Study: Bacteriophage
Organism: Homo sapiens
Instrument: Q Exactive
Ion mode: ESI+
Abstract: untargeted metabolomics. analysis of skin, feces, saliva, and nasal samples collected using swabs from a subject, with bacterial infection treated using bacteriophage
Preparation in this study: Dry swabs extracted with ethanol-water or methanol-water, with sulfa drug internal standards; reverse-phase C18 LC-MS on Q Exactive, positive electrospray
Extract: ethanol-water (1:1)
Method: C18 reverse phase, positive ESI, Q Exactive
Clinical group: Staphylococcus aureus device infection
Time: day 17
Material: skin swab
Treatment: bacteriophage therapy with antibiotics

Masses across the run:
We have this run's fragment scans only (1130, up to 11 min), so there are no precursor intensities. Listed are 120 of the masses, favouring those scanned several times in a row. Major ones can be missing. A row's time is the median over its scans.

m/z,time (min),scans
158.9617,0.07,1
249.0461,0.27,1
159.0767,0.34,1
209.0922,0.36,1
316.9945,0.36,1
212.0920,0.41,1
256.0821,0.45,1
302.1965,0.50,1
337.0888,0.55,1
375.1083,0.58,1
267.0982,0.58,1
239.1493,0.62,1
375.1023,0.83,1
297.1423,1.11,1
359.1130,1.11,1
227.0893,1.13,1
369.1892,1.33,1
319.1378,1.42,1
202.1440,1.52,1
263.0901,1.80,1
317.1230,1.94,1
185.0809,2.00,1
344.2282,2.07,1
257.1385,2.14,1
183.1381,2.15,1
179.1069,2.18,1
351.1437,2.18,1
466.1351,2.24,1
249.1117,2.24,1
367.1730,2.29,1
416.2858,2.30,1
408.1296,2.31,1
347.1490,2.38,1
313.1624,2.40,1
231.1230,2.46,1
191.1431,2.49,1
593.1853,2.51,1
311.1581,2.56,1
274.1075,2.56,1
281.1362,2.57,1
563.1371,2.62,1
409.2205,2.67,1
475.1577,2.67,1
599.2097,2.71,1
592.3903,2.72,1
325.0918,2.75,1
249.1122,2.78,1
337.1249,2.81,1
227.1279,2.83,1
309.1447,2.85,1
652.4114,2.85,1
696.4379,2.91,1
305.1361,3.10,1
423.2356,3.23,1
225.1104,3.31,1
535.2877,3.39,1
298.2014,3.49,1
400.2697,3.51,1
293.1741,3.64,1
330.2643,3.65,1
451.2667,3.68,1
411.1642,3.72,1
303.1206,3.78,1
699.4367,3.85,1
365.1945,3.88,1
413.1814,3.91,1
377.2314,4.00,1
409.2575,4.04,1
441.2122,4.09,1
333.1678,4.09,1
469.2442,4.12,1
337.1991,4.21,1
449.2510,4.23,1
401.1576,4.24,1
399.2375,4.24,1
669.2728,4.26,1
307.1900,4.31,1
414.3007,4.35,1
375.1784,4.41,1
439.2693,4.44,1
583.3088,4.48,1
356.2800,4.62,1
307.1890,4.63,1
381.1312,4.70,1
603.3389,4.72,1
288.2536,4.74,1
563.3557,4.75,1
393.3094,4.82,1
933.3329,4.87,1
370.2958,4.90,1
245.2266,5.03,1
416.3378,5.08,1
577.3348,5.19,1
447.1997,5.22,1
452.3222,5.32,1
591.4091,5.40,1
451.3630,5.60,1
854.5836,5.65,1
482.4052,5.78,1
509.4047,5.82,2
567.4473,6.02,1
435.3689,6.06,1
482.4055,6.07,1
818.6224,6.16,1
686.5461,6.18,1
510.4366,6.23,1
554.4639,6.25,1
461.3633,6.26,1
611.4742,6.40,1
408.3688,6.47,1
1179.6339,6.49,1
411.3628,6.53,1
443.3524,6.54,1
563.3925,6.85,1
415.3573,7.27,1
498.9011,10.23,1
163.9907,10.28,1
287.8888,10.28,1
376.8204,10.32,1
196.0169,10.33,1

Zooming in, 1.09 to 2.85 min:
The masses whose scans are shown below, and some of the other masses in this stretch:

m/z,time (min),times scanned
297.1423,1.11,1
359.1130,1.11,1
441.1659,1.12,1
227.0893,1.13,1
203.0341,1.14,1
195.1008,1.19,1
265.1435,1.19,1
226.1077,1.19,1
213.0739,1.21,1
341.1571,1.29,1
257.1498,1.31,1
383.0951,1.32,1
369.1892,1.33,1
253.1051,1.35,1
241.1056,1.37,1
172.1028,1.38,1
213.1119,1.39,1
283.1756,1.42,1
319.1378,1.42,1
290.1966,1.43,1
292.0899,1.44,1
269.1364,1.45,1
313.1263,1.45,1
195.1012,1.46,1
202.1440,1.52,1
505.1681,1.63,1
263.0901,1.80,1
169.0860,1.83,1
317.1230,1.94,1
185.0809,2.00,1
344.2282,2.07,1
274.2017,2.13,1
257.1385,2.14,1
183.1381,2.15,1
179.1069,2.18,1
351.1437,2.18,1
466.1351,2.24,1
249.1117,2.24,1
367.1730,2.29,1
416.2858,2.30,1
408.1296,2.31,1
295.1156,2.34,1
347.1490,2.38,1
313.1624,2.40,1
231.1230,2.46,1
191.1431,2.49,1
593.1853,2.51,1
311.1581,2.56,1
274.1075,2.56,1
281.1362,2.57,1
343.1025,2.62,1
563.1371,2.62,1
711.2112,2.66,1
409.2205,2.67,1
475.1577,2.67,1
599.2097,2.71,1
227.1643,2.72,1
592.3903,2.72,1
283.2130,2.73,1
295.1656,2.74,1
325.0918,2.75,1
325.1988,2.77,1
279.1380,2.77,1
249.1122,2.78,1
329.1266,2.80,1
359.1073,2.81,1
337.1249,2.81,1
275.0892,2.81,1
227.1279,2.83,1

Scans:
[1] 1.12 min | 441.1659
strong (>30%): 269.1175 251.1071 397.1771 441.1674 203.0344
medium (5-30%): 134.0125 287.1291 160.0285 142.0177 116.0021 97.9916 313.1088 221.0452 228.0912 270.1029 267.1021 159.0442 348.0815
Likely calcium adduct ion: CaC16H33O11+.

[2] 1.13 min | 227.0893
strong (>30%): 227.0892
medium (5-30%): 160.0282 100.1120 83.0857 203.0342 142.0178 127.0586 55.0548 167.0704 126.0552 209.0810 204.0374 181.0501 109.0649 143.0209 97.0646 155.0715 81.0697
Ion formula probably C9H16NaO5+. A better scan would help confirm this.

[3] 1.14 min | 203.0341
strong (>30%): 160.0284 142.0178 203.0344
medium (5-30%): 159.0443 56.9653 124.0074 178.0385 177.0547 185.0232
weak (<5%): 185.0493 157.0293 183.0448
Likely calcium adduct ion: CaC5H11N2O4+.

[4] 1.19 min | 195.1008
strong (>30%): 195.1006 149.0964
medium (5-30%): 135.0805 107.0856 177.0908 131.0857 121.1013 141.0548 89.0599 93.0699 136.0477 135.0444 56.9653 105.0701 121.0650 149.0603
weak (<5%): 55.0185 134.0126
Likely formula C11H14O3 ([M+H]+, ion C11H15O3+).
Chance of each structure for C11H14O3 [M+H]+: 18% Galiellalactone, CC1C=C2C(=O)OC3CCC(C1)C23O | 6% Dehydrololiolide, (R)-, CC1(C)CC(=O)CC2(C)OC(=O)C=C12 | 4% 4a,5-dimethyl-4,5,6,7-tetrahydroisochromene-1,3-dione, CC1CCC=C2C(=O)OC(=O)CC21C | 3% 8-methyl-2-oxatricyclo[6.3.0.01,5]undecane-3,9-dione, CC12CCC3CC(=O)OC31CCC2=O | 69% not listed
Peak formulas, by exact mass: 55.0185: C3H3O+ | 93.0699: C7H9+ | 105.0701: C8H9+ | 107.0856: C8H11+ | 121.0650: C8H9O+ | 121.1013: C9H13+ | 131.0857: C10H11+ | 135.0444: C8H7O2+ | 135.0805: C9H11O+ | 141.0548: C7H9O3+ | 149.0603: C9H9O2+ | 149.0964: C10H13O+ | 177.0908: C11H13O2+ | 195.1006: C11H15O3+ (precursor)

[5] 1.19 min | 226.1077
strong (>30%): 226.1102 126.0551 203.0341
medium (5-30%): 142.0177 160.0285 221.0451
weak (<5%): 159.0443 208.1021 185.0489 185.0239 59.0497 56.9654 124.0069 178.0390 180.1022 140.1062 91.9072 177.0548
By mass alone: 126.0551 C6H8NO2+, 59.0497 C3H7O+.

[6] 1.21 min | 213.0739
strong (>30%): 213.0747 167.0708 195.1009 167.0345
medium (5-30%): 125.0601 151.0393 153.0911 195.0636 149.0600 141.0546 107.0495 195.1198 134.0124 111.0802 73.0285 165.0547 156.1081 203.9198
Ion formula probably C10H13O5+.
Peak formulas, by exact mass: 73.0285: C3H5O2+ | 107.0495: C7H7O+ | 111.0802: C7H11O+ | 125.0601: C7H9O2+ | 141.0546: C7H9O3+ | 149.0600: C9H9O2+ | 151.0393: C8H7O3+ | 165.0547: C9H9O3+ | 167.0345: C8H7O4+ | 167.0708: C9H11O3+ | 213.0747: C10H13O5+ (precursor)

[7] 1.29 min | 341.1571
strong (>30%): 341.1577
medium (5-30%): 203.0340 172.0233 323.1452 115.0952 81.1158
Ion formula C15H26NaO7+; adduct and structure open. A better scan would help confirm this.

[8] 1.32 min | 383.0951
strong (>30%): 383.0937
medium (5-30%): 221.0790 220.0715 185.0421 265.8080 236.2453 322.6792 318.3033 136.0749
Ion formula probably C15H20NaO10+.
Peak formulas, by exact mass: 185.0421: C6H10NaO5+ | 220.0715: C10H13NaO4+• | 221.0790: C10H14NaO4+ | 383.0937: C15H20NaO10+ (precursor)

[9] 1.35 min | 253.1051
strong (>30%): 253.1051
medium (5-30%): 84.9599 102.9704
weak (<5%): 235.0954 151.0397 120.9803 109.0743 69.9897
Reads as inorganic or metal-containing ion.

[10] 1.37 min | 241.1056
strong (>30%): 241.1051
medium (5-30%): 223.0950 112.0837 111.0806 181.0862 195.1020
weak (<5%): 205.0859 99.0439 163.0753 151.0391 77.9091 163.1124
Ion formula probably C10H18NaO5+. A better scan would help confirm this.
Peak formulas, by exact mass: 99.0439: C5H7O2+ | 111.0806: C7H11O+ | 163.0753: C10H11O2+ | 181.0862: C10H13O3+ | 223.0950: C10H16NaO4+ | 241.1051: C10H18NaO5+ (precursor)

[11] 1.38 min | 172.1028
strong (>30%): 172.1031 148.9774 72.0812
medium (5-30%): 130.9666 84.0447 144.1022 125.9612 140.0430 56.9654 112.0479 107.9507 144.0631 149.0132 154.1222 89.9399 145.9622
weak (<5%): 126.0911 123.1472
Unknown.

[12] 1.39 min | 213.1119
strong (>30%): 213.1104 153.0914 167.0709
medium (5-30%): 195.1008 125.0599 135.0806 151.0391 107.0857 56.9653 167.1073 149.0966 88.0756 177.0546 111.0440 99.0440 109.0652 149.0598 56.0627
Neutral losses: H2O to 195.1008, CH2O2 to 167.1073, C2H6O to 167.0709, C2H4O2 to 153.0914. By mass alone: 167.1073 C10H15O2+, 167.0709 C9H11O3+, 153.0914 C9H13O2+, 149.0966 C10H13O+, 135.0806 C9H11O+, 125.0599 C7H9O2+, 111.0440 C6H7O2+, 109.0652 C7H9O+, 107.0857 C8H11+, 99.0440 C5H7O2+, 88.0756 C4H10NO+.

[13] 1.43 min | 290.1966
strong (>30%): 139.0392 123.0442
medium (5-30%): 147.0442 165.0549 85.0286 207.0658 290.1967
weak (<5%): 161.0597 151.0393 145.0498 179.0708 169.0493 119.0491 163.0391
Ion formula probably C14H28NO5+. The call may need more than this one scan.
Peak formulas, by exact mass: 85.0286: C4H5O2+ | 123.0442: C7H7O2+ | 139.0392: C7H7O3+ | 147.0442: C9H7O2+ | 290.1967: C14H28NO5+ (precursor)

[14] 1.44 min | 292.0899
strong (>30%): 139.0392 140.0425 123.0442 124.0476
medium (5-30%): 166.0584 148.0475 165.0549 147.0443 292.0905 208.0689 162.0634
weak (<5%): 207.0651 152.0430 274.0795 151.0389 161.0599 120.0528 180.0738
Ion formula probably C15H15O6+. The selected precursor is its M+1 isotope peak.

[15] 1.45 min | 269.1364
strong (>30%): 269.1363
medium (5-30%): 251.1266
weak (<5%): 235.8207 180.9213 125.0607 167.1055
Ion formula probably C12H22NaO5+. A better scan would help confirm this.
Peak formulas, by exact mass: 125.0607: C7H9O2+ | 167.1055: C8H16NaO2+ | 251.1266: C12H20NaO4+ | 269.1363: C12H22NaO5+ (precursor)

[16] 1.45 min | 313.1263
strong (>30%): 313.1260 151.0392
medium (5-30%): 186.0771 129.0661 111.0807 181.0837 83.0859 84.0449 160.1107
Neutral losses: C5H8O4 to 181.0837. By mass alone: 129.0661 C5H9N2O2+, 111.0807 C7H11O+, 84.0449 C4H6NO+, 83.0859 C6H11+. Commonly read as 84.0449 (glutamate or glutamine fragment), though other structures fit. Candidate ion formulas, none certain: C11H17N6O5+ 0.13.

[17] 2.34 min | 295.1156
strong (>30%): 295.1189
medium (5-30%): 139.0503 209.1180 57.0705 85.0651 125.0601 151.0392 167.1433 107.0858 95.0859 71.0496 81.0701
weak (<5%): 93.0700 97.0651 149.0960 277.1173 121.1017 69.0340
By mass alone: 167.1433 C11H19O+, 149.0960 C10H13O+, 139.0503 C6H7N2O2+, 125.0601 C7H9O2+, 121.1017 C9H13+, 107.0858 C8H11+, 97.0651 C6H9O+, 95.0859 C7H11+, 93.0700 C7H9+, 85.0651 C5H9O+, 81.0701 C6H9+, 71.0496 C4H7O+, 69.0340 C4H5O+, 57.0705 C4H9+.

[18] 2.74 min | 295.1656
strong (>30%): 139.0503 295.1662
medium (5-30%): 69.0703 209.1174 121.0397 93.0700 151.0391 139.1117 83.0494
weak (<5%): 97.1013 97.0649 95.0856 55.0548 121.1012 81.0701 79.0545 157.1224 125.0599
Candidate ion formulas, none certain: C15H23N2O4+ 0.76. If right, neutral C15H22N2O4, [M+H]+. Assuming C15H23N2O4+: fragment formulas: 209.1174 C12H17O3+, 151.0391 C8H7O3+, 139.1117 C9H15O+, 139.0503 C6H7N2O2+, 121.1012 C9H13+, 121.0397 C6H5N2O+, 97.1013 C7H13+, 97.0649 C6H9O+, 95.0856 C7H11+, 93.0700 C7H9+, 83.0494 C5H7O+, 69.0703 C5H9+, 55.0548 C4H7+.

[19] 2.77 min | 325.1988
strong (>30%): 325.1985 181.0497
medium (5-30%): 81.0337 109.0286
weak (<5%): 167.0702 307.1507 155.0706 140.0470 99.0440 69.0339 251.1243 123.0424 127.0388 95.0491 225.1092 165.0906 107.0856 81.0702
Ion formula probably C16H30NaO5+. A better scan would help confirm this.

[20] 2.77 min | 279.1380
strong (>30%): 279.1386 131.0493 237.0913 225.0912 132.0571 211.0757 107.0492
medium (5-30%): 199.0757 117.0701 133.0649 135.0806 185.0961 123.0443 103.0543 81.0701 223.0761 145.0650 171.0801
Likely formula C19H18O2 ([M+H]+, ion C19H19O2+).
Chance of each structure: 26% Oc1ccc2cc1Oc1ccc(cc1)CCC=CC=CC2 as [M+H]+ | 4% Oc1ccc2cc1Oc1ccc(cc1)CCC=CC(O)CC2 as [M+H-H2O]+ | 70% not listed
Peak formulas, by exact mass: 81.0701: C6H9+ | 103.0543: C8H7+ | 107.0492: C7H7O+ | 117.0701: C9H9+ | 123.0443: C7H7O2+ | 131.0493: C9H7O+ | 132.0571: C9H8O+• | 133.0649: C9H9O+ | 135.0806: C9H11O+ | 145.0650: C10H9O+ | 171.0801: C12H11O+ | 185.0961: C13H13O+ | 199.0757: C13H11O2+ | 211.0757: C14H11O2+ | 223.0761: C15H11O2+ | 225.0912: C15H13O2+ | 237.0913: C16H13O2+ | 279.1386: C19H19O2+ (precursor)

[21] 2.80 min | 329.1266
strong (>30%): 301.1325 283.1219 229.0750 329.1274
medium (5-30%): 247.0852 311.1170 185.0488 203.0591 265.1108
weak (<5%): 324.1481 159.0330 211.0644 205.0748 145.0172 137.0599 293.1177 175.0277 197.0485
Reads as metal adduct ion.

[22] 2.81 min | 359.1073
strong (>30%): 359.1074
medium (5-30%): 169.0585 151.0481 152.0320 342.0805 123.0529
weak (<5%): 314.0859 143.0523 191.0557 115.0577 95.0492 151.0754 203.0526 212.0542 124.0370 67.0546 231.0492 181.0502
Likely formula C13H24N2O4S2 ([M+Na]+, ion C13H24N2NaO4S2+). Likely class: Carboxylic acids and derivatives.
Peak formulas, by exact mass: 95.0492: C6H7O+ | 115.0577: C6H11S+ | 123.0529: C4H8N2NaO+ | 143.0523: C7H11OS+ | 151.0481: C5H8N2NaO2+ | 151.0754: C9H11O2+ | 152.0320: C5H7NNaO3+ | 169.0585: C5H10N2NaO3+ | 191.0557: C8H15OS2+ | 203.0526: C12H11OS+ | 314.0859: C12H21NNaO3S2+ | 342.0805: C13H21NNaO4S2+ | 359.1074: C13H24N2NaO4S2+ (precursor)

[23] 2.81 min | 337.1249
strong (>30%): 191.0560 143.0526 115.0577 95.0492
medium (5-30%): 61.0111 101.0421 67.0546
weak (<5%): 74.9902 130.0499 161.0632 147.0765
Elutes with scan 22, and together they fit one molecule, C13H24N2O4S2, as [M+Na]+ there and [M+H]+ here. So this ion is probably C13H25N2O4S2+.
Peak formulas, by exact mass: 61.0111: C2H5S+ | 67.0546: C5H7+ | 74.9902: C2H3OS+ | 95.0492: C6H7O+ | 101.0421: C5H9S+ | 115.0577: C6H11S+ | 130.0499: C5H8NO3+ | 143.0526: C7H11OS+ | 191.0560: C8H15OS2+

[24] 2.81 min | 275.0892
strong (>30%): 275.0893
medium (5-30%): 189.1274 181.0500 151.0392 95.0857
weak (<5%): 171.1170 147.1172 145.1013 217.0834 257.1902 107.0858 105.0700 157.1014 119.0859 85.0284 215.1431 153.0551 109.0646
Ion formula probably C13H16NaO5+.
Peak formulas, by exact mass: 85.0284: C4H5O2+ | 95.0857: C7H11+ | 105.0700: C8H9+ | 107.0858: C8H11+ | 109.0646: C7H9O+ | 119.0859: C9H11+ | 145.1013: C11H13+ | 147.1172: C11H15+ | 151.0392: C8H7O3+ | 153.0551: C8H9O3+ | 157.1014: C12H13+ | 181.0500: C9H9O4+ | 217.0834: C11H14NaO3+ | 275.0893: C13H16NaO5+ (precursor)

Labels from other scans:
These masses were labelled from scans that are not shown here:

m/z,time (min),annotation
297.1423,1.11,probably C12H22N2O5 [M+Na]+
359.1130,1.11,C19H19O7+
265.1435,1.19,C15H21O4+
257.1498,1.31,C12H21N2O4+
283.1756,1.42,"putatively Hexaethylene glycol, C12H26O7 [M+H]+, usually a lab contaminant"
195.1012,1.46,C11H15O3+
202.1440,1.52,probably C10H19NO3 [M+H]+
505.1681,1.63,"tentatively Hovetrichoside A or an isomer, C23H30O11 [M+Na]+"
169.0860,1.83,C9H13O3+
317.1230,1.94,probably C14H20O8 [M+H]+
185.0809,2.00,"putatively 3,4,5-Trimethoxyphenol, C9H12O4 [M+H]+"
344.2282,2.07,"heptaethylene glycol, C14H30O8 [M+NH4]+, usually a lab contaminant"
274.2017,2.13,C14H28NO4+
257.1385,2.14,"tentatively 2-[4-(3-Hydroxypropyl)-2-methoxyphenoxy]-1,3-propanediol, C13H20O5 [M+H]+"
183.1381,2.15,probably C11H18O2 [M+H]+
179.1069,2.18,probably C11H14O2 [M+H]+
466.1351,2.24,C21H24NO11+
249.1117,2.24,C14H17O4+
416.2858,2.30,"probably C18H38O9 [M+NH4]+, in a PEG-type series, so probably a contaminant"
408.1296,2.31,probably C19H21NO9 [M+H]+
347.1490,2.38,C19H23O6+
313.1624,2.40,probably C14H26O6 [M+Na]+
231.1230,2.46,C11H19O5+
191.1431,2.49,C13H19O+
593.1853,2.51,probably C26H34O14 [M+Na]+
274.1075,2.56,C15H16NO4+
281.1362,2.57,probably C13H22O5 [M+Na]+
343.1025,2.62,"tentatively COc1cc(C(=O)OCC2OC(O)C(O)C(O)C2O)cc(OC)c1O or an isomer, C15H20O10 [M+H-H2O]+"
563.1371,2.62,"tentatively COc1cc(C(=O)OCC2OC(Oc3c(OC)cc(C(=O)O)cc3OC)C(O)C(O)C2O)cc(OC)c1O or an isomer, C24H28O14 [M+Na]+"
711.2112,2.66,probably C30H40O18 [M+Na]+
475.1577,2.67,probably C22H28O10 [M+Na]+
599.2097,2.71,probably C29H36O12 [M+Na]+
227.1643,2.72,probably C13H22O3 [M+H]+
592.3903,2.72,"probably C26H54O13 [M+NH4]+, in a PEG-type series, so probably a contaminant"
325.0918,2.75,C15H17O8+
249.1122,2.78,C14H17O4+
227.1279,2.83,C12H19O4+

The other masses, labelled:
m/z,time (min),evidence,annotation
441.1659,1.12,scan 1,probably a calcium adduct ion
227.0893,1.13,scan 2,tentatively C9H16NaO5+
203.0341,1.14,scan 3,probably a calcium adduct ion
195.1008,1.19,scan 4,probably C11H14O3 [M+H]+
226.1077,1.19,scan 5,unlabelled
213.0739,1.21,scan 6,tentatively C10H13O5+
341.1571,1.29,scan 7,probably C15H26NaO7+
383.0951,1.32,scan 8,tentatively C15H20NaO10+
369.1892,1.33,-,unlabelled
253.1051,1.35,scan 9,probably an inorganic or metal-containing ion
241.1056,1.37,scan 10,tentatively C10H18NaO5+
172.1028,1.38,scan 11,unlabelled
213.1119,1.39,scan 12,unlabelled
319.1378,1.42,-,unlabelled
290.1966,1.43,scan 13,tentatively C14H28NO5+
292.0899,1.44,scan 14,perhaps an isotope peak of C15H15O6+
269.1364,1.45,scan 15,tentatively C12H22NaO5+
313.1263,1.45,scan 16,unlabelled
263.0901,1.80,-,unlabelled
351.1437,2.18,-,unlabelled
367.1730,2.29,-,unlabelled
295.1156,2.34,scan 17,unlabelled
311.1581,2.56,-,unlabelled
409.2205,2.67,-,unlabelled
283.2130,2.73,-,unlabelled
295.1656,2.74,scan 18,unlabelled
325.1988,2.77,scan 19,tentatively C16H30NaO5+
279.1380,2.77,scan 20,probably C19H18O2 [M+H]+
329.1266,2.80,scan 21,probably a metal adduct ion
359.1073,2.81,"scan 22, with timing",probably [M+Na]+ of the molecule that gives 337.1249 (C13H24N2O4S2)
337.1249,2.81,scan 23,probably C13H24N2O4S2 [M+H]+
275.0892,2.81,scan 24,tentatively C13H16NaO5+

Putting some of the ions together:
- At 2.81 min, 2 masses probably come from one molecule, C13H24N2O4S2: 337.1249 [M+H]+ and 359.1073 [M+Na]+.